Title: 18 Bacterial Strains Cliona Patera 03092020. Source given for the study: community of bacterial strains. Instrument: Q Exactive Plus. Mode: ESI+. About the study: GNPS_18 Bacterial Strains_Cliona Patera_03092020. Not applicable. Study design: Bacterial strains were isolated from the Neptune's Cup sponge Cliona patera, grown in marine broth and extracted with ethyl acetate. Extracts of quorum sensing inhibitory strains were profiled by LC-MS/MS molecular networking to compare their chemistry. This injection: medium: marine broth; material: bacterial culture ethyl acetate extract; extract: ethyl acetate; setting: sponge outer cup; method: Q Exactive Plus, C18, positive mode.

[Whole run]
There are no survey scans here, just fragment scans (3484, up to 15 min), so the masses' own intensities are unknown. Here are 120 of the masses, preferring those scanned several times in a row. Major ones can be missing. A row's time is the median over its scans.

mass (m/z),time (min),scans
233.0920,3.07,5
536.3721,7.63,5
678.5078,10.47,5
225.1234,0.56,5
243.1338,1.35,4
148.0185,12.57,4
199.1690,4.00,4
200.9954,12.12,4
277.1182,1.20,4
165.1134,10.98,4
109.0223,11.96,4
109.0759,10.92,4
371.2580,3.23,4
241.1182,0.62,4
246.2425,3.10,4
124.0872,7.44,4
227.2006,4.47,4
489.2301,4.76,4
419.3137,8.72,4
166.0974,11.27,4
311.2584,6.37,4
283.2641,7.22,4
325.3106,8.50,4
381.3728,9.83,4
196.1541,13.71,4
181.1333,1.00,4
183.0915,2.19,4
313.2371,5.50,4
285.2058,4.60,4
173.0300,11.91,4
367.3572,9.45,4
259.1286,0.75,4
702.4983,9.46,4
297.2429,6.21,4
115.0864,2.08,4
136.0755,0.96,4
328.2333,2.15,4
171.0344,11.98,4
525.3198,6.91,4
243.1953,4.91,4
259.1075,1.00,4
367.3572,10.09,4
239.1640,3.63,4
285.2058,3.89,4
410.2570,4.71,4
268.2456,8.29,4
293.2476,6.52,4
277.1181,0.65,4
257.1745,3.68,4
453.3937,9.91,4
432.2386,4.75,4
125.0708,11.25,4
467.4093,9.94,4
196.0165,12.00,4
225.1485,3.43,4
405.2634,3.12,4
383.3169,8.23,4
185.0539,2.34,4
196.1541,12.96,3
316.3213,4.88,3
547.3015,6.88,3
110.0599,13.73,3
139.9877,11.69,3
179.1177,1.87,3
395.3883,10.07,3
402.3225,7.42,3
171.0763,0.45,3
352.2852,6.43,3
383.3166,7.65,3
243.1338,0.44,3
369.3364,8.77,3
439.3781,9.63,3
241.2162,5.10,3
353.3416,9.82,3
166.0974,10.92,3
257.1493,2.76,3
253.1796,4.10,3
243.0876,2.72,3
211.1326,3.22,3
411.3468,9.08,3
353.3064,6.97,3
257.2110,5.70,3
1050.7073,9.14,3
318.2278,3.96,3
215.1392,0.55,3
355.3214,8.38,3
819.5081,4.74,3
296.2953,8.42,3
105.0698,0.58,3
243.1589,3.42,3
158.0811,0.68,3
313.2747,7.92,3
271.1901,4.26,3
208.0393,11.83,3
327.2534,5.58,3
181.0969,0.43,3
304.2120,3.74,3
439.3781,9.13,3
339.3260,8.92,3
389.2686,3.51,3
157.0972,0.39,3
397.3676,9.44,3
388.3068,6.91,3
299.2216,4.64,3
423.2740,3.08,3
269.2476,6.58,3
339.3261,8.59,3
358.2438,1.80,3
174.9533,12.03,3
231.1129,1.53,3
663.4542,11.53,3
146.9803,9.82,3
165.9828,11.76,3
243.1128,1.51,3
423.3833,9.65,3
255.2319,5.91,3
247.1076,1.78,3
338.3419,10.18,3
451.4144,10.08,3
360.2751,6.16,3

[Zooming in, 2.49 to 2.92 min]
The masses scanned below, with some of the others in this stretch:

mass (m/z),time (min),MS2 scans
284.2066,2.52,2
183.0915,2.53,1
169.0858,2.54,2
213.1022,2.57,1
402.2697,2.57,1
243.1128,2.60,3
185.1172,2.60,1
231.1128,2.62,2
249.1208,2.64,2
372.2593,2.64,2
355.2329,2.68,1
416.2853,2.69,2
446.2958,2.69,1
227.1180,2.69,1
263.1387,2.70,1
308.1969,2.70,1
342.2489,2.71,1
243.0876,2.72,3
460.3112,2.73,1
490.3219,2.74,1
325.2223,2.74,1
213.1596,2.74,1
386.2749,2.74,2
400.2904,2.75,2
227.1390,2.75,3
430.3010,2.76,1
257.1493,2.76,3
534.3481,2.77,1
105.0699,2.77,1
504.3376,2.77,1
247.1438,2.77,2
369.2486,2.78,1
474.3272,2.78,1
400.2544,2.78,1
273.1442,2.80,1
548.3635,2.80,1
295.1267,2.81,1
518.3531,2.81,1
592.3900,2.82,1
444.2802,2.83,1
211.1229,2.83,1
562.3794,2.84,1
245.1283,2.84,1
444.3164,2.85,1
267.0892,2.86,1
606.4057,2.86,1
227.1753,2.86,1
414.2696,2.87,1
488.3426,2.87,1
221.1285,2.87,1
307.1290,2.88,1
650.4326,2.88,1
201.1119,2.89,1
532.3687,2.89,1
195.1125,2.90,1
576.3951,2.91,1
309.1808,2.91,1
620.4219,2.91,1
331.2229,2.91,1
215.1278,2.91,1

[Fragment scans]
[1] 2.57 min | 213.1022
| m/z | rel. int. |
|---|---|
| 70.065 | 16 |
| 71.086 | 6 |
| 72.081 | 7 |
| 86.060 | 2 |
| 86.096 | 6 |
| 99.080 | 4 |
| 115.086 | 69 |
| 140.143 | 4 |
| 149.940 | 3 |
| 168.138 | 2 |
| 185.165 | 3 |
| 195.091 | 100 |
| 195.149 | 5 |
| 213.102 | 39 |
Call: Likely formula C13H12N2O ([M+H]+, ion C13H13N2O+).
Structure candidates for C13H12N2O [M+H]+, most likely first:
  Cordysinin C, CC(O)c1nccc2c1[nH]c1ccccc12 0.18
  something else 0.82
Peaks:
  213.102 C13H13N2O+ precursor
  195.091 C13H11N2+ loss of H2O
  70.065 C4H8N+

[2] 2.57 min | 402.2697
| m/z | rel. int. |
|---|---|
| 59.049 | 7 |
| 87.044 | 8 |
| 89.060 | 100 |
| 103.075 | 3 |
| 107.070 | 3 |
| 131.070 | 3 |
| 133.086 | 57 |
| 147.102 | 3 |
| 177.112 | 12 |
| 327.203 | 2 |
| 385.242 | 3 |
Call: Likely formula C17H36O9 ([M+NH4]+, ion C17H40NO9+). Likely class: Organooxygen compounds.
Structure candidates for C17H36O9 [M+NH4]+, most likely first:
  COCCOCCOCCOCCOCCOCCOCCOCCO 0.23
  OCCOCCOCCOCCCOCCOCCOCCOCCO (in silico) 0.06
  OCCOCCOCCCOCCOCCOCCOCCOCCO (in silico) 0.03
  something else 0.68
Peaks:
  177.112 C8H17O4+
  133.086 C6H13O3+
  89.060 C4H9O2+
  87.044 C4H7O2+
  59.049 C3H7O+

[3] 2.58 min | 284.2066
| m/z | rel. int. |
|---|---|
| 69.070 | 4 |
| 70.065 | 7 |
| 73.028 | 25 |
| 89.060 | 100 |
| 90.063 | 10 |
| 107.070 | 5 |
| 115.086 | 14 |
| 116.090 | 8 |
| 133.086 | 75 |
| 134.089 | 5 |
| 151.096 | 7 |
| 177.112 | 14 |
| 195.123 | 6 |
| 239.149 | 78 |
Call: Likely formula C12H26O6 ([M+NH4]+, ion C12H30NO6+). Likely class: Organooxygen compounds.
Structure candidates for C12H26O6 [M+NH4]+, most likely first:
  3,6,9,12,15-Pentaoxaheptadecan-1-ol, CCOCCOCCOCCOCCOCCO 0.33
  something else 0.67
Peaks:
  239.149 C10H23O6+ loss of C2H7N
  195.123 C8H19O5+ loss of C4H11NO
  151.096 C6H15O4+
  133.086 C6H13O3+
  107.070 C4H11O3+
  89.060 C4H9O2+
  73.028 C3H5O2+
  69.070 C5H9+

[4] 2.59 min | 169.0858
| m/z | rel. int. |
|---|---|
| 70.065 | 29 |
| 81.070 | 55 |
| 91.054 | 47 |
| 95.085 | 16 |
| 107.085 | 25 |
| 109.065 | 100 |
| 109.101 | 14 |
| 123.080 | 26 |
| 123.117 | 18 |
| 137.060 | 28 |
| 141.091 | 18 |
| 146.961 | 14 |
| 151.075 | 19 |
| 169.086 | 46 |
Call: Ion C9H13O3+; neutral C9H12O3, RDBE 4; structure open.
Peaks:
  169.086 C9H13O3+ precursor
  151.075 C9H11O2+ loss of H2O
  141.091 C8H13O2+ loss of CO
  137.060 C8H9O2+ loss of CH4O
  123.080 C8H11O+ loss of CH2O2
  109.065 C7H9O+ loss of C2H4O2
  107.085 C8H11+ loss of CH2O3
  95.085 C7H11+ loss of C2H2O3
  91.054 C7H7+ loss of C2H6O3
  81.070 C6H9+ loss of C3H4O3

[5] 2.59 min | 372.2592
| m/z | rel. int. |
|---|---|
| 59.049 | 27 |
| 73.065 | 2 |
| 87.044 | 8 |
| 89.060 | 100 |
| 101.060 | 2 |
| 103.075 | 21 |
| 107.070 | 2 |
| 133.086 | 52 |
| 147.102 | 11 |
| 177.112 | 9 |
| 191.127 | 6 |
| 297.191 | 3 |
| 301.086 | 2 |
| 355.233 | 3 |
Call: Likely formula C16H34O8 ([M+NH4]+, ion C16H38NO8+). Likely class: Organooxygen compounds.
Structure candidates for C16H34O8 [M+NH4]+, most likely first:
  COCCOCCOCCOCCOCCOCCOCCOC 0.08
  CC(O)COC(C)COCCOCCOCCOCCOCCO (in silico) 0.06
  OCCCOCCOCCOCCOCCOCCOCCCO 0.04
  something else 0.82
Peaks:
  191.127 C9H19O4+
  177.112 C8H17O4+
  147.102 C7H15O3+
  133.086 C6H13O3+
  103.075 C5H11O2+
  89.060 C4H9O2+
  87.044 C4H7O2+
  59.049 C3H7O+

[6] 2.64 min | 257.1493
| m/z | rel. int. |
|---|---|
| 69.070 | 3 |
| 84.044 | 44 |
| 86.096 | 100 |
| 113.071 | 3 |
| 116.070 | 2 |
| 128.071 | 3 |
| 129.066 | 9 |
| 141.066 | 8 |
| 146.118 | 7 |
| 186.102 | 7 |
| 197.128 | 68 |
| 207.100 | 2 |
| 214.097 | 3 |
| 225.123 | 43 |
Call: The ion is C12H21N2O4+. Likely class: Carboxylic acids and derivatives.
Structure candidates for C12H20N2O4 [M+H]+, most likely first:
  Pyroglutamylleucine methyl ester, COC(=O)C(CC(C)C)NC(=O)C1CCC(=O)N1 0.18
  something else 0.82
Peaks:
  225.123 C11H17N2O3+ loss of CH4O
  197.128 C10H17N2O2+ loss of C2H4O2
  146.118 C7H16NO2+
  141.066 C6H9N2O2+
  129.066 C5H9N2O2+
  86.096 C5H12N+
  84.044 C4H6NO+

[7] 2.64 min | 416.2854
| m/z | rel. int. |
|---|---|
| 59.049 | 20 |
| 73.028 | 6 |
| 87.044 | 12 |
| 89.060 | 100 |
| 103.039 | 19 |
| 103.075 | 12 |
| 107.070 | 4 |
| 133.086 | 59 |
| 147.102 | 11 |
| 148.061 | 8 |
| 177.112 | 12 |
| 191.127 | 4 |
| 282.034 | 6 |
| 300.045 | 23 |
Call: Likely formula C18H38O9 ([M+NH4]+, ion C18H42NO9+). Likely class: Organooxygen compounds.
Structure candidates for C18H38O9 [M+NH4]+, most likely first:
  CC(O)COC(C)COCCOCCOCCOCCOCCOCCO (in silico) 0.13
  COCCOCCOCCOCCOCCOCCOCCOCCCO 0.05
  COCCOCCOCCOCCOCCOCCOCCOCCOC 0.05
  CC(CO)OCC(C)OCCOCCOCCOCCOCCOCCO (in silico) 0.03
  something else 0.74
Peaks:
  177.112 C8H17O4+
  147.102 C7H15O3+
  133.086 C6H13O3+
  107.070 C4H11O3+
  103.075 C5H11O2+
  103.039 C4H7O3+
  89.060 C4H9O2+
  87.044 C4H7O2+
  73.028 C3H5O2+
  59.049 C3H7O+

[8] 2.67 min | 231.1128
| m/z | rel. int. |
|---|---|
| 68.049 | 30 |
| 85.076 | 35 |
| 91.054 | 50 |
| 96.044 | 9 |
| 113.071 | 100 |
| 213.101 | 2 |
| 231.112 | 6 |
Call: The ion is C13H15N2O2+.
Peaks:
  231.112 C13H15N2O2+ precursor
  113.071 C5H9N2O+
  96.044 C5H6NO+
  91.054 C7H7+
  85.076 C4H9N2+
  68.049 C4H6N+

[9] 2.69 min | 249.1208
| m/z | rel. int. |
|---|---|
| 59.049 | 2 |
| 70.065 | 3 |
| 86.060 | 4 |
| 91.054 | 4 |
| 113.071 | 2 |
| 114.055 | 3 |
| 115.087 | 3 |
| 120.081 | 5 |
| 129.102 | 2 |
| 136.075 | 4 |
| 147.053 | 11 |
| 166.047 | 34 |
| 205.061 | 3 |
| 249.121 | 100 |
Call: Ion formula probably C11H18N2NaO3+.
Structure candidates for C11H18N2O3 [M+Na]+, most likely first:
  pentobarbital, CCCC(C)C1(CC)C(=O)NC(=O)NC1=O 0.10
  Amobarbital, CCC1(CCC(C)C)C(=O)N=C(O)NC1=O 0.07
  something else 0.83
Peaks:
  249.121 C11H18N2NaO3+ precursor
  166.047 C6H9NNaO3+ loss of C5H9N
  147.053 C6H8N2NaO+
  136.075 C8H10NO+
  129.102 C6H13N2O+
  120.081 C8H10N+
  115.087 C5H11N2O+
  114.055 C5H8NO2+
  113.071 C5H9N2O+
  91.054 C7H7+
  86.060 C4H8NO+
  70.065 C4H8N+
  59.049 C3H7O+

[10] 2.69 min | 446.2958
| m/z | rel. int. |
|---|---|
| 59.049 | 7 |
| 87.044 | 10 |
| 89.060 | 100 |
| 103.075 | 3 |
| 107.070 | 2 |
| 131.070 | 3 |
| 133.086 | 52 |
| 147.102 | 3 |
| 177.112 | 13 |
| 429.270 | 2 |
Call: Likely formula C19H40O10 ([M+NH4]+, ion C19H44NO10+). Likely class: Organooxygen compounds.
Structure candidates for C19H40O10 [M+NH4]+, most likely first:
  CC(O)COCCOCCOCCOCCOCCOCCOCCOCCO 0.27
  CC(CO)OCCOCCOCCOCCOCCOCCOCCOCCO (in silico) 0.09
  nonaethylene glycol monomethyl ether, COCCOCCOCCOCCOCCOCCOCCOCCOCCO 0.07
  OCCCOCCOCCOCCOCCOCCOCCOCCOCCO (in silico) 0.04
  something else 0.53
Peaks:
  177.112 C8H17O4+
  133.086 C6H13O3+
  89.060 C4H9O2+
  87.044 C4H7O2+
  59.049 C3H7O+

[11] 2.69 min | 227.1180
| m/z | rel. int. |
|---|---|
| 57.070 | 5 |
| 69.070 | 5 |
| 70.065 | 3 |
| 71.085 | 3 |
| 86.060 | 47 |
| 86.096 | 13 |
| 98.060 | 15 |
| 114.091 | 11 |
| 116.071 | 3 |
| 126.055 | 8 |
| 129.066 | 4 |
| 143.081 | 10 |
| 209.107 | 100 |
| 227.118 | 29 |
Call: The ion is C14H15N2O+.
Peaks:
  227.118 C14H15N2O+ precursor
  209.107 C14H13N2+ loss of H2O
  98.060 C5H8NO+
  86.060 C4H8NO+
  69.070 C5H9+
  57.070 C4H9+

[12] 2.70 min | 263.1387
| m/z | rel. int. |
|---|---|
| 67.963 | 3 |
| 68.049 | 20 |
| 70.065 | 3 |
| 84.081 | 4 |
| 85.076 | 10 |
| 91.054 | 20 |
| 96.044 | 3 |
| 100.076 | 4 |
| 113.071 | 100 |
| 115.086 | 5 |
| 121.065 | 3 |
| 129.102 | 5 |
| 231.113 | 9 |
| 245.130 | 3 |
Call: The ion is C14H19N2O3+. Likely class: Carboxylic acids and derivatives.
Peaks:
  231.113 C13H15N2O2+ loss of CH4O
  129.102 C6H13N2O+
  115.086 C5H11N2O+
  113.071 C5H9N2O+
  100.076 C5H10NO+
  91.054 C7H7+
  85.076 C4H9N2+
  68.049 C4H6N+

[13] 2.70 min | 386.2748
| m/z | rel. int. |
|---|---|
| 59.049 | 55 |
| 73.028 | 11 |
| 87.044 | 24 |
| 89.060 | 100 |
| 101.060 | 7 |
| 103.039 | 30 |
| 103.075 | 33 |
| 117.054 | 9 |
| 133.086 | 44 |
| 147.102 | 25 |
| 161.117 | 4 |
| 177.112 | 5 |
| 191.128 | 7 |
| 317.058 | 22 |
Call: Likely formula C17H36O8 ([M+NH4]+, ion C17H40NO8+). Likely class: Organooxygen compounds.
Structure candidates for C17H36O8 [M+NH4]+, most likely first:
  CC(CO)OCC(C)OCC(C)OCCOCCOCCOCCO (in silico) 0.15
  CCCOCCOCCOCCOCCOCCOCCOCCO 0.04
  something else 0.81
Peaks:
  191.128 C9H19O4+
  177.112 C8H17O4+
  161.117 C8H17O3+
  147.102 C7H15O3+
  133.086 C6H13O3+
  117.054 C5H9O3+
  103.075 C5H11O2+
  103.039 C4H7O3+
  101.060 C5H9O2+
  89.060 C4H9O2+
  87.044 C4H7O2+
  73.028 C3H5O2+
  59.049 C3H7O+

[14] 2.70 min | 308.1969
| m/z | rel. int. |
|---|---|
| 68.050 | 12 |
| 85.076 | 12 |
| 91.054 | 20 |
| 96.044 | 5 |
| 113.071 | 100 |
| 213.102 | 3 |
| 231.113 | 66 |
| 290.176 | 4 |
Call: Level 4: C16H25N3O3 | [M+H]+.
Peaks:
  231.113 C13H15N2O2+
  113.071 C5H9N2O+
  96.044 C5H6NO+
  91.054 C7H7+
  85.076 C4H9N2+
  68.050 C4H6N+

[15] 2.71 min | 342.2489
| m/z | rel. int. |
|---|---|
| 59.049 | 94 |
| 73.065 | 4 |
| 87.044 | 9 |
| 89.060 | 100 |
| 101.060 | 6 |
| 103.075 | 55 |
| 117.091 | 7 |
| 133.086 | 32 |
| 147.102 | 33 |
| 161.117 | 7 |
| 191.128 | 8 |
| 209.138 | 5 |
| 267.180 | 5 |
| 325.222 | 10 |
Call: Likely formula C15H32O7 ([M+NH4]+, ion C15H36NO7+). Likely class: Organooxygen compounds.
Structure candidates for C15H32O7 [M+NH4]+, most likely first:
  CCOCCOCCOCCOCCOCCOCCOC 0.11
  COCCOCCCOCCOCCOCCOCCOC (in silico) 0.08
  OCCCOCCCOCCCOCCOCCOCCO (in silico) 0.03
  something else 0.78
Peaks:
  325.222 C15H33O7+ loss of NH3
  267.180 C12H27O6+ loss of C3H9NO
  209.138 C9H21O5+
  161.117 C8H17O3+
  147.102 C7H15O3+
  133.086 C6H13O3+
  117.091 C6H13O2+
  103.075 C5H11O2+
  101.060 C5H9O2+
  89.060 C4H9O2+
  87.044 C4H7O2+
  73.065 C4H9O+
  59.049 C3H7O+

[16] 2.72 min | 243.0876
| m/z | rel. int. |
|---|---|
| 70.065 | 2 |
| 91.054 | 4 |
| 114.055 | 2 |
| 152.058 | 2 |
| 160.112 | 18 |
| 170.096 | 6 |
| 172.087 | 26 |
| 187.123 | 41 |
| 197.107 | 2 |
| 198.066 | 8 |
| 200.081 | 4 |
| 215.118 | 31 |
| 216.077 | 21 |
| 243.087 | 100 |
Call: The ion is C12H11N4O2+.

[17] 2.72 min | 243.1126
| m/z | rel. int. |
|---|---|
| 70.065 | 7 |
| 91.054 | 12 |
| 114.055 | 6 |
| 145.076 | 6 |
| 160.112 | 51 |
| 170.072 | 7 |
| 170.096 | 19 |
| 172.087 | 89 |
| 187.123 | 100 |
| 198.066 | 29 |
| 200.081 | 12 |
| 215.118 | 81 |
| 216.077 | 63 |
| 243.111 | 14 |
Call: The ion is C14H15N2O2+. Likely class: Carboxylic acids and derivatives.
Structure candidates, most likely first:
  cyclo(-L-Phe-D-6-Hyp), O=C1C(Cc2ccccc2)N=C(O)C2(O)CCCN12 as [M+H-H2O]+ 0.10
  cyclo(6,7-en-Pro-Phe), O=C1NC(Cc2ccccc2)C(=O)N2CCC=C12 as [M+H]+ 0.08
  something else 0.82
Peaks:
  243.111 C14H15N2O2+ precursor
  215.118 C13H15N2O+ loss of CO
  187.123 C12H15N2+ loss of C2O2
  170.096 C12H12N+ loss of C2H3NO2
  160.112 C11H14N+ loss of C3HNO2
  145.076 C9H9N2+ loss of C5H6O2
  114.055 C5H8NO2+
  91.054 C7H7+
  70.065 C4H8N+

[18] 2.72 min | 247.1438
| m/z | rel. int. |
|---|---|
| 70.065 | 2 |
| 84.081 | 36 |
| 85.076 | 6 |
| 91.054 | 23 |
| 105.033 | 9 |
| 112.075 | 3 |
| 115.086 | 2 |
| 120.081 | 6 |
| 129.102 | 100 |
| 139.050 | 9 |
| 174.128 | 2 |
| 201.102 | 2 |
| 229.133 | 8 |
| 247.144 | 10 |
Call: The ion is C14H19N2O2+. Likely class: Carboxylic acids and derivatives.
Peaks:
  247.144 C14H19N2O2+ precursor
  229.133 C14H17N2O+ loss of H2O
  139.050 C6H7N2O2+
  129.102 C6H13N2O+
  120.081 C8H10N+
  105.033 C7H5O+
  91.054 C7H7+
  85.076 C4H9N2+
  84.081 C5H10N+

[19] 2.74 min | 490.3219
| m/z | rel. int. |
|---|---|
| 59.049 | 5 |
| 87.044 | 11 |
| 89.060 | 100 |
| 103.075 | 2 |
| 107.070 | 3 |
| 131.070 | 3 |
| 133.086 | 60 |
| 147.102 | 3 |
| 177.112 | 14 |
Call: Likely COCCOCCOCCOCCOCCOCCOCCOCCOCCOCCO (C21H44O11, [M+NH4]+). Likely class: Organooxygen compounds.
Structure candidates for C21H44O11 [M+NH4]+, most likely first:
  COCCOCCOCCOCCOCCOCCOCCOCCOCCOCCO 0.72
  something else 0.28
Peaks:
  177.112 C8H17O4+
  133.086 C6H13O3+
  89.060 C4H9O2+
  87.044 C4H7O2+
  59.049 C3H7O+

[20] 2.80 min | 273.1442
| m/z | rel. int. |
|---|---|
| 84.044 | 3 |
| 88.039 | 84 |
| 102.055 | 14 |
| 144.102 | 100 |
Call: Ion formula probably C12H21N2O5+. Likely class: Carboxylic acids and derivatives.
Peaks:
  144.102 C7H14NO2+
  102.055 C4H8NO2+
  88.039 C3H6NO2+

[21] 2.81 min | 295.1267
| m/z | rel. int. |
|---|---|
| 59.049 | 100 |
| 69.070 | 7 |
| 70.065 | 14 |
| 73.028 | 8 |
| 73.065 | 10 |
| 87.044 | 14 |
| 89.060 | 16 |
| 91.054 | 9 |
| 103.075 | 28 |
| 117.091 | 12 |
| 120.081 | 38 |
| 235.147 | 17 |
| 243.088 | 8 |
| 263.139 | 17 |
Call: By mass alone: 120.081 C8H10N+, 103.075 C5H11O2+, 91.054 C7H7+, 89.060 C4H9O2+, 87.044 C4H7O2+, 73.028 C3H5O2+, 70.065 C4H8N+, 69.070 C5H9+, 59.049 C3H7O+. No formula scored well. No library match.

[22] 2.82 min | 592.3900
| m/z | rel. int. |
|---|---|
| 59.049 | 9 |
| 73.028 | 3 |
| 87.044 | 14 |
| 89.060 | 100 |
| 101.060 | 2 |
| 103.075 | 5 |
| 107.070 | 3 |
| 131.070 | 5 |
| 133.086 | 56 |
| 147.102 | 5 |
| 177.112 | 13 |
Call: Likely formula C26H54O13 ([M+NH4]+, ion C26H58NO13+). Likely class: Organooxygen compounds.
Structure candidates for C26H54O13 [M+NH4]+, most likely first:
  CCOCCOCCOCCOCCOCCOCCOCCOCCOCCOCCOCCOCCO 0.16
  OCCOCCOCCOCCOCCOCCCCOCCOCCOCCOCCOCCOCCO 0.09
  something else 0.75
Peaks:
  177.112 C8H17O4+
  147.102 C7H15O3+
  133.086 C6H13O3+
  131.070 C6H11O3+
  103.075 C5H11O2+
  89.060 C4H9O2+
  87.044 C4H7O2+
  59.049 C3H7O+

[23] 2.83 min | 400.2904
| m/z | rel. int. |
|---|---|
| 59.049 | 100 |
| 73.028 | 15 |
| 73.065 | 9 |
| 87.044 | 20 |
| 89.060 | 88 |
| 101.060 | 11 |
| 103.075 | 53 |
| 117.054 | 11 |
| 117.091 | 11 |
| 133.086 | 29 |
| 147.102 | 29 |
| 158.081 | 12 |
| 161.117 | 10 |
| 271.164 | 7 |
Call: Likely formula C18H38O8 ([M+NH4]+, ion C18H42NO8+). Likely class: Organooxygen compounds.
Peaks:
  161.117 C8H17O3+
  158.081 C7H12NO3+
  147.102 C7H15O3+
  133.086 C6H13O3+
  117.091 C6H13O2+
  117.054 C5H9O3+
  103.075 C5H11O2+
  101.060 C5H9O2+
  89.060 C4H9O2+
  87.044 C4H7O2+
  73.065 C4H9O+
  73.028 C3H5O2+
  59.049 C3H7O+

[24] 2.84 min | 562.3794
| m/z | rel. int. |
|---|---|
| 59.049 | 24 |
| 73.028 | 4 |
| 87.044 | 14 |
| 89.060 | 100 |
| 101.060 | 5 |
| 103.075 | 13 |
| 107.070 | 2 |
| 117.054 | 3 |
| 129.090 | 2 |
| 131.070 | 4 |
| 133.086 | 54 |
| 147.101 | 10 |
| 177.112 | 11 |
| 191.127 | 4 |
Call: Likely formula C25H52O12 ([M+NH4]+, ion C25H56NO12+). Likely class: Organooxygen compounds.
Structure candidates for C25H52O12 [M+NH4]+, most likely first:
  CC(C)OCCOCCOCCOCCOCCOCCOCCOCCOCCOCCOCCO 0.06
  CCOCCOCCOCCOCCOCCOCCOCCOCCOCCOCCOCCOC 0.05
  CC(COCCOCCOCCOCCOCCO)OCC(C)OCC(C)OCCOCCOCCO (in silico) 0.04
  something else 0.85
Peaks:
  191.127 C9H19O4+
  177.112 C8H17O4+
  147.101 C7H15O3+
  133.086 C6H13O3+
  103.075 C5H11O2+
  101.060 C5H9O2+
  89.060 C4H9O2+
  87.044 C4H7O2+
  59.049 C3H7O+

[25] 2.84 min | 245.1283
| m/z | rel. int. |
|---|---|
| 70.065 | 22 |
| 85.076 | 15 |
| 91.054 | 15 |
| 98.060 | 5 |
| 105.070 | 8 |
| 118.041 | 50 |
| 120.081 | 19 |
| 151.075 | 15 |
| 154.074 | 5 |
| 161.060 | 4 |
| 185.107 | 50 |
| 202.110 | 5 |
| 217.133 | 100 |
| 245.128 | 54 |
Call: Likely formula C14H16N2O2 ([M+H]+, ion C14H17N2O2+).
Structure candidates for C14H16N2O2 [M+H]+, most likely first:
  cyclo(L-Phe-D-Pro), O=C1NC(Cc2ccccc2)C(=O)N2CCCC12 0.19
  something else 0.81
Peaks:
  245.128 C14H17N2O2+ precursor
  217.133 C13H17N2O+ loss of CO
  185.107 C12H13N2+ loss of C2H4O2
  161.060 C10H9O2+ loss of C4H8N2
  151.075 C9H11O2+ loss of C5H6N2
  120.081 C8H10N+
  118.041 C8H6O+•
  105.070 C8H9+
  98.060 C5H8NO+
  91.054 C7H7+
  85.076 C4H9N2+
  70.065 C4H8N+

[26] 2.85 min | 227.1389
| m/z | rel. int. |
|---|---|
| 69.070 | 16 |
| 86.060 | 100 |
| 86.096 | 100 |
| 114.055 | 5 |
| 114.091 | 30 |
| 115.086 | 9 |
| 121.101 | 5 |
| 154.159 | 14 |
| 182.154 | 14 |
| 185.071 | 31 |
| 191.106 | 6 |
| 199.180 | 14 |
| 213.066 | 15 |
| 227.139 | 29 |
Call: [M+H]+ of C11H18N2O3; probably cyclo(L-Leu-L-4-Hyp), CC(C)CC1NC(=O)C2CC(O)CN2C1=O or a near isomer. Likely class: Carboxylic acids and derivatives.
Structure candidates for C11H18N2O3 [M+H]+, most likely first:
  cyclo(L-Leu-L-4-Hyp), CC(C)CC1NC(=O)C2CC(O)CN2C1=O 0.16
  CCC(C)C1NC(=O)C2CC(O)CN2C1=O 0.06
  CCC(C)C1NC(=O)C2C(O)CCN2C1=O 0.03
  something else 0.75
Peaks:
  227.139 C11H19N2O3+ precursor
  115.086 C5H11N2O+
  114.091 C6H12NO+
  114.055 C5H8NO2+
  86.096 C5H12N+
  86.060 C4H8NO+
  69.070 C5H9+

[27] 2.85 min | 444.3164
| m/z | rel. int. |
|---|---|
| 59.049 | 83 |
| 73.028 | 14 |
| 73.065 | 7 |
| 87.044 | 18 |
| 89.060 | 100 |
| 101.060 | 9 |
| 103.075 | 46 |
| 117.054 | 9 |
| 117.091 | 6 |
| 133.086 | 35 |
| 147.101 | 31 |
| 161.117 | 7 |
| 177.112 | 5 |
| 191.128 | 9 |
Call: Likely formula C20H42O9 ([M+NH4]+, ion C20H46NO9+). Likely class: Organooxygen compounds.
Peaks:
  191.128 C9H19O4+
  177.112 C8H17O4+
  161.117 C8H17O3+
  147.101 C7H15O3+
  133.086 C6H13O3+
  117.091 C6H13O2+
  117.054 C5H9O3+
  103.075 C5H11O2+
  101.060 C5H9O2+
  89.060 C4H9O2+
  87.044 C4H7O2+
  73.065 C4H9O+
  73.028 C3H5O2+
  59.049 C3H7O+

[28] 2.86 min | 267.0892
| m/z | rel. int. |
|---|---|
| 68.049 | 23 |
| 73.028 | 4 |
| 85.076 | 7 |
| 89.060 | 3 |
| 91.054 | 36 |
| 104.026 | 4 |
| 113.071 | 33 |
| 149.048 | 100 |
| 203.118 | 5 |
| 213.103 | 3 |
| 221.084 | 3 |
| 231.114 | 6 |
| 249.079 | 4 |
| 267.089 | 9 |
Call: Likely formula C13H15ClN2O2 ([M+H]+, ion C13H16ClN2O2+).
Peaks:
  267.089 C13H16ClN2O2+ precursor
  249.079 C13H14ClN2O+ loss of H2O
  231.114 C13H15N2O2+ loss of HCl
  203.118 C12H15N2O+ loss of CHClO
  149.048 C5H10ClN2O+
  113.071 C5H9N2O+
  104.026 C4H7ClN+
  91.054 C7H7+
  85.076 C4H9N2+
  68.049 C4H6N+

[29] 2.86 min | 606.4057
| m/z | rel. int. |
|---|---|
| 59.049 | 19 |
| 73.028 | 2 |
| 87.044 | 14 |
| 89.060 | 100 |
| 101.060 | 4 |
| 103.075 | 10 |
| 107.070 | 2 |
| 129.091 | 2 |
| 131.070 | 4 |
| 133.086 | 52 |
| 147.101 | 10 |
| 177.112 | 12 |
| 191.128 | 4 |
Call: Likely formula C27H56O13 ([M+NH4]+, ion C27H60NO13+). Likely class: Organooxygen compounds.
Peaks:
  177.112 C8H17O4+
  147.101 C7H15O3+
  133.086 C6H13O3+
  103.075 C5H11O2+
  89.060 C4H9O2+
  87.044 C4H7O2+
  59.049 C3H7O+

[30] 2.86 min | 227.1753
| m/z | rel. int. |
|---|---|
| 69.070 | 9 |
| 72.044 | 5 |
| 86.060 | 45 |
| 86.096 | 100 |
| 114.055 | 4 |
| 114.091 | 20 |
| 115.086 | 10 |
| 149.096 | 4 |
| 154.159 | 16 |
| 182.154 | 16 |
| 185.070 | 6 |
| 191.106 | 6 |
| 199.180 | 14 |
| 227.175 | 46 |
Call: Likely formula C12H22N2O2 ([M+H]+, ion C12H23N2O2+). Likely class: Carboxylic acids and derivatives.
Structure candidates for C12H22N2O2 [M+H]+, most likely first:
  Cyclo(L-leucyl-leucyl), CC(C)CC1NC(=O)C(CC(C)C)NC1=O 0.23
  cyclo(L-isoleucyl-isoleucyl), CCC(C)C1NC(=O)C(C(C)CC)NC1=O 0.06
  Cyclo-(Leu-Ile), CCC(C)C1N=C(O)C(CC(C)C)N=C1O 0.04
  something else 0.67
Peaks:
  227.175 C12H23N2O2+ precursor
  199.180 C11H23N2O+ loss of CO
  182.154 C11H20NO+ loss of CH3NO
  154.159 C10H20N+ loss of C2H3NO2
  149.096 C10H13O+
  115.086 C5H11N2O+
  114.091 C6H12NO+
  114.055 C5H8NO2+
  86.096 C5H12N+
  86.060 C4H8NO+
  72.044 C3H6NO+
  69.070 C5H9+

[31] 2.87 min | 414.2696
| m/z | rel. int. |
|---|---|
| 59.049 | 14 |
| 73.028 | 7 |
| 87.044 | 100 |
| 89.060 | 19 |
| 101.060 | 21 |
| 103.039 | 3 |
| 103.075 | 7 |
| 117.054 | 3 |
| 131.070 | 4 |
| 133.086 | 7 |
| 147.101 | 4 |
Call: Likely formula C18H36O9 ([M+NH4]+, ion C18H40NO9+).
Structure candidates for C18H36O9 [M+NH4]+, most likely first:
  CCOC(=O)CCOCCOCCOCCOCCOCCOCCOC 0.47
  CCOCCOCCOCCOCCOCCOCCOCCC(=O)OC 0.07
  something else 0.46
Peaks:
  147.101 C7H15O3+
  133.086 C6H13O3+
  103.075 C5H11O2+
  101.060 C5H9O2+
  89.060 C4H9O2+
  87.044 C4H7O2+
  73.028 C3H5O2+
  59.049 C3H7O+

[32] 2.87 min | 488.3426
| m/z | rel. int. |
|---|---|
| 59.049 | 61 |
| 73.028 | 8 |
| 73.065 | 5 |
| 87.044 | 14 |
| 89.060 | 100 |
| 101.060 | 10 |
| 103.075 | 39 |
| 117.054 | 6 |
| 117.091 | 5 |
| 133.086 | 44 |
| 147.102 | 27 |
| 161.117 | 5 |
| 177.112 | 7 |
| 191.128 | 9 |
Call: Likely formula C22H46O10 ([M+NH4]+, ion C22H50NO10+). Likely class: Organooxygen compounds.
Structure candidates for C22H46O10 [M+NH4]+, most likely first:
  CCCOCCOCCOCCOCCOCCOCCOCCOCCOCCOC 0.28
  COCCOCCOCCOCCOCCOCCOCCOCCOCCOC(C)C 0.11
  something else 0.61
Peaks:
  191.128 C9H19O4+
  177.112 C8H17O4+
  161.117 C8H17O3+
  147.102 C7H15O3+
  133.086 C6H13O3+
  117.091 C6H13O2+
  117.054 C5H9O3+
  103.075 C5H11O2+
  101.060 C5H9O2+
  89.060 C4H9O2+
  87.044 C4H7O2+
  73.065 C4H9O+
  73.028 C3H5O2+
  59.049 C3H7O+

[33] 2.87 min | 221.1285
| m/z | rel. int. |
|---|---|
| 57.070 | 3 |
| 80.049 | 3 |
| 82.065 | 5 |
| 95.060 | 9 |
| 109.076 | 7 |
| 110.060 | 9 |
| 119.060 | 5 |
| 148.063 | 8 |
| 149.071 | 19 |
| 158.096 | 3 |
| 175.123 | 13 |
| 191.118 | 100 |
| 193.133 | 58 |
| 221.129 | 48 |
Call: Likely formula C12H16N2O2 ([M+H]+, ion C12H17N2O2+).
Peaks:
  221.129 C12H17N2O2+ precursor
  193.133 C11H17N2O+ loss of CO
  191.118 C11H15N2O+ loss of CH2O
  175.123 C11H15N2+ loss of CH2O2
  149.071 C8H9N2O+ loss of C4H8O
  119.060 C7H7N2+
  110.060 C6H8NO+
  109.076 C6H9N2+
  95.060 C5H7N2+
  82.065 C5H8N+

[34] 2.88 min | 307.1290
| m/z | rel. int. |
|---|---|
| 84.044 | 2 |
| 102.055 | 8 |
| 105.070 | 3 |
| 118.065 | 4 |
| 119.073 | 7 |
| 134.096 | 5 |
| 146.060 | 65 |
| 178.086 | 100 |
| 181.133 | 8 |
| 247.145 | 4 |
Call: Likely formula C15H18N2O5 ([M+H]+, ion C15H19N2O5+). Likely class: Carboxylic acids and derivatives.
Peaks:
  178.086 C10H12NO2+
  146.060 C9H8NO+
  134.096 C9H12N+
  102.055 C4H8NO2+

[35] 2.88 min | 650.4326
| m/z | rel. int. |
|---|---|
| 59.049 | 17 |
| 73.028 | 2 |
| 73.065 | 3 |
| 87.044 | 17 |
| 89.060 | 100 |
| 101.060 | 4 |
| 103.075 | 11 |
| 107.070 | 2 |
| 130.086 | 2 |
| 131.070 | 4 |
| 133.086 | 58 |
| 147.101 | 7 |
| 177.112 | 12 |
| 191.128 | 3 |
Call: Likely formula C29H60O14 ([M+NH4]+, ion C29H64NO14+). Likely class: Organooxygen compounds.
Peaks:
  177.112 C8H17O4+
  147.101 C7H15O3+
  133.086 C6H13O3+
  131.070 C6H11O3+
  103.075 C5H11O2+
  101.060 C5H9O2+
  89.060 C4H9O2+
  87.044 C4H7O2+
  59.049 C3H7O+

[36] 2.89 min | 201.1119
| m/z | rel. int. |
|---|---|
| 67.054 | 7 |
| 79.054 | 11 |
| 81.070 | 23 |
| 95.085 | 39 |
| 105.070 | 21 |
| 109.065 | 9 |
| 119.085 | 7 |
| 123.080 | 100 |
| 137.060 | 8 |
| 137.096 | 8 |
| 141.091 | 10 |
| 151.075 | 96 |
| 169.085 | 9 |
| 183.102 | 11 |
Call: Likely formula C10H16O4 ([M+H]+, ion C10H17O4+).
Peaks:
  183.102 C10H15O3+ loss of H2O
  169.085 C9H13O3+ loss of CH4O
  151.075 C9H11O2+
  141.091 C8H13O2+ loss of C2H4O2
  137.096 C9H13O+ loss of CH2O2 + H2O
  137.060 C8H9O2+
  123.080 C8H11O+ loss of C2H6O3
  119.085 C9H11+
  109.065 C7H9O+ loss of C3H8O3
  105.070 C8H9+
  95.085 C7H11+
  81.070 C6H9+
  79.054 C6H7+
  67.054 C5H7+

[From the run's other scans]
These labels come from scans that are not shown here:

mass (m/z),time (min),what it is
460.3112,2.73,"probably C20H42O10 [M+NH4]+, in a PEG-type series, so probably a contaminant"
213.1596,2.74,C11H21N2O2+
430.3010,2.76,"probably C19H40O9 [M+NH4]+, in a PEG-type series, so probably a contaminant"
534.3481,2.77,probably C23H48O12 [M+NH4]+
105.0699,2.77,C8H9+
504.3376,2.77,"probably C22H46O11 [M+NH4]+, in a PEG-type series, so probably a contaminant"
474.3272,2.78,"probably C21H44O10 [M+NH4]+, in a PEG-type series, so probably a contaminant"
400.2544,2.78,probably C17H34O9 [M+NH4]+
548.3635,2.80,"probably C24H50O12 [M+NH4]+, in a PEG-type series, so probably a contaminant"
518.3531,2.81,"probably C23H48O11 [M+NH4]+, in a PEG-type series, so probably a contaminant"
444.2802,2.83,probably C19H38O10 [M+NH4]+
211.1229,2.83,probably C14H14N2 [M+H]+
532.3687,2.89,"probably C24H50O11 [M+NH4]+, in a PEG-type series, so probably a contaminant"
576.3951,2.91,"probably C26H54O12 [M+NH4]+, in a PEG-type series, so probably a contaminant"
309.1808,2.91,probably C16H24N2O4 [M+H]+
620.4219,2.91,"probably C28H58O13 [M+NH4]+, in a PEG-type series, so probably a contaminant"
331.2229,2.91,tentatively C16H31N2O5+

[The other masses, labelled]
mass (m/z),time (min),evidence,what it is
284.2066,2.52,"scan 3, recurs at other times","probably C12H26O6 [M+NH4]+ (perhaps background, or a peak's tail)"
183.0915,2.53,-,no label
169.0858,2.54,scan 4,C9H13O3+
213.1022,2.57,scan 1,probably C13H12N2O [M+H]+
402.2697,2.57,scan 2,probably C17H36O9 [M+NH4]+
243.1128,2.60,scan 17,C14H15N2O2+
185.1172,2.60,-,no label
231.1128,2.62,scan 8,C13H15N2O2+
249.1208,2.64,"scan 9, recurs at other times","tentatively C11H18N2NaO3+ (perhaps background, or a peak's tail)"
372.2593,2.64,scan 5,"probably C16H34O8 [M+NH4]+, in a PEG-type series, so probably a contaminant"
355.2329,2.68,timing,"probably [M+H]+ of the molecule that gives 372.2593 (C16H34O8), in a PEG-type series, so probably a contaminant"
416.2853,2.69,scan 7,"probably C18H38O9 [M+NH4]+, in a PEG-type series, so probably a contaminant"
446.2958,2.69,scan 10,probably C19H40O10 [M+NH4]+
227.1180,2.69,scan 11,C14H15N2O+
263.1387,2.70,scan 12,C14H19N2O3+
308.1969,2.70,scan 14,probably C16H25N3O3 [M+H]+
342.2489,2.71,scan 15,"probably C15H32O7 [M+NH4]+, in a PEG-type series, so probably a contaminant"
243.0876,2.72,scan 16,probably C12H11N4O2+
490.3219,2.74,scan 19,"likely COCCOCCOCCOCCOCCOCCOCCOCCOCCOCCO, C21H44O11 [M+NH4]+, usually a lab contaminant"
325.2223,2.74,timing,"probably [M+H]+ of the molecule that gives 342.2489 (C15H32O7), in a PEG-type series, so probably a contaminant"
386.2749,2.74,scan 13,"probably C17H36O8 [M+NH4]+, in a PEG-type series, so probably a contaminant"
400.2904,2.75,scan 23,"probably C18H38O8 [M+NH4]+, in a PEG-type series, so probably a contaminant"
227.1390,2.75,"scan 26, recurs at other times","likely cyclo(L-Leu-L-4-Hyp) or an isomer, C11H18N2O3 [M+H]+ (perhaps background, or a peak's tail)"
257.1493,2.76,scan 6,C12H21N2O4+
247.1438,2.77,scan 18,C14H19N2O2+
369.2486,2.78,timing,"probably [M+H]+ of the molecule that gives 386.2749 (C17H36O8), in a PEG-type series, so probably a contaminant"
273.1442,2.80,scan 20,tentatively C12H21N2O5+
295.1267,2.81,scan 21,no label
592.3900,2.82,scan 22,"probably C26H54O13 [M+NH4]+, in a PEG-type series, so probably a contaminant"
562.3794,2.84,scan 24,"probably C25H52O12 [M+NH4]+, in a PEG-type series, so probably a contaminant"
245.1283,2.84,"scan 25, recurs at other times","probably C14H16N2O2 [M+H]+ (perhaps background, or a peak's tail)"
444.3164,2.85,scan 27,"probably C20H42O9 [M+NH4]+, in a PEG-type series, so probably a contaminant"
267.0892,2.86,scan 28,probably C13H15ClN2O2 [M+H]+
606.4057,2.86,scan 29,"probably C27H56O13 [M+NH4]+, in a PEG-type series, so probably a contaminant"
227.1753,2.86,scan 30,probably C12H22N2O2 [M+H]+
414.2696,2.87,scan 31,probably C18H36O9 [M+NH4]+
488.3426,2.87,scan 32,"probably C22H46O10 [M+NH4]+, in a PEG-type series, so probably a contaminant"
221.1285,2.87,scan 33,probably C12H16N2O2 [M+H]+
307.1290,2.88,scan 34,probably C15H18N2O5 [M+H]+
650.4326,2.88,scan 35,"probably C29H60O14 [M+NH4]+, in a PEG-type series, so probably a contaminant"
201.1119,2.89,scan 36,probably C10H16O4 [M+H]+
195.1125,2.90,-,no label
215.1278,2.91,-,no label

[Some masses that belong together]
- At 2.64 min, 2 masses probably come from one molecule, C16H34O8, in a PEG-type series, so probably a contaminant: 372.2593 [M+NH4]+ and 355.2329 [M+H]+.
- At 2.71 min, 2 masses probably come from one molecule, C15H32O7, in a PEG-type series, so probably a contaminant: 342.2489 [M+NH4]+ and 325.2223 [M+H]+.
- At 2.74 min, 2 masses probably come from one molecule, C17H36O8, in a PEG-type series, so probably a contaminant: 386.2749 [M+NH4]+ and 369.2486 [M+H]+.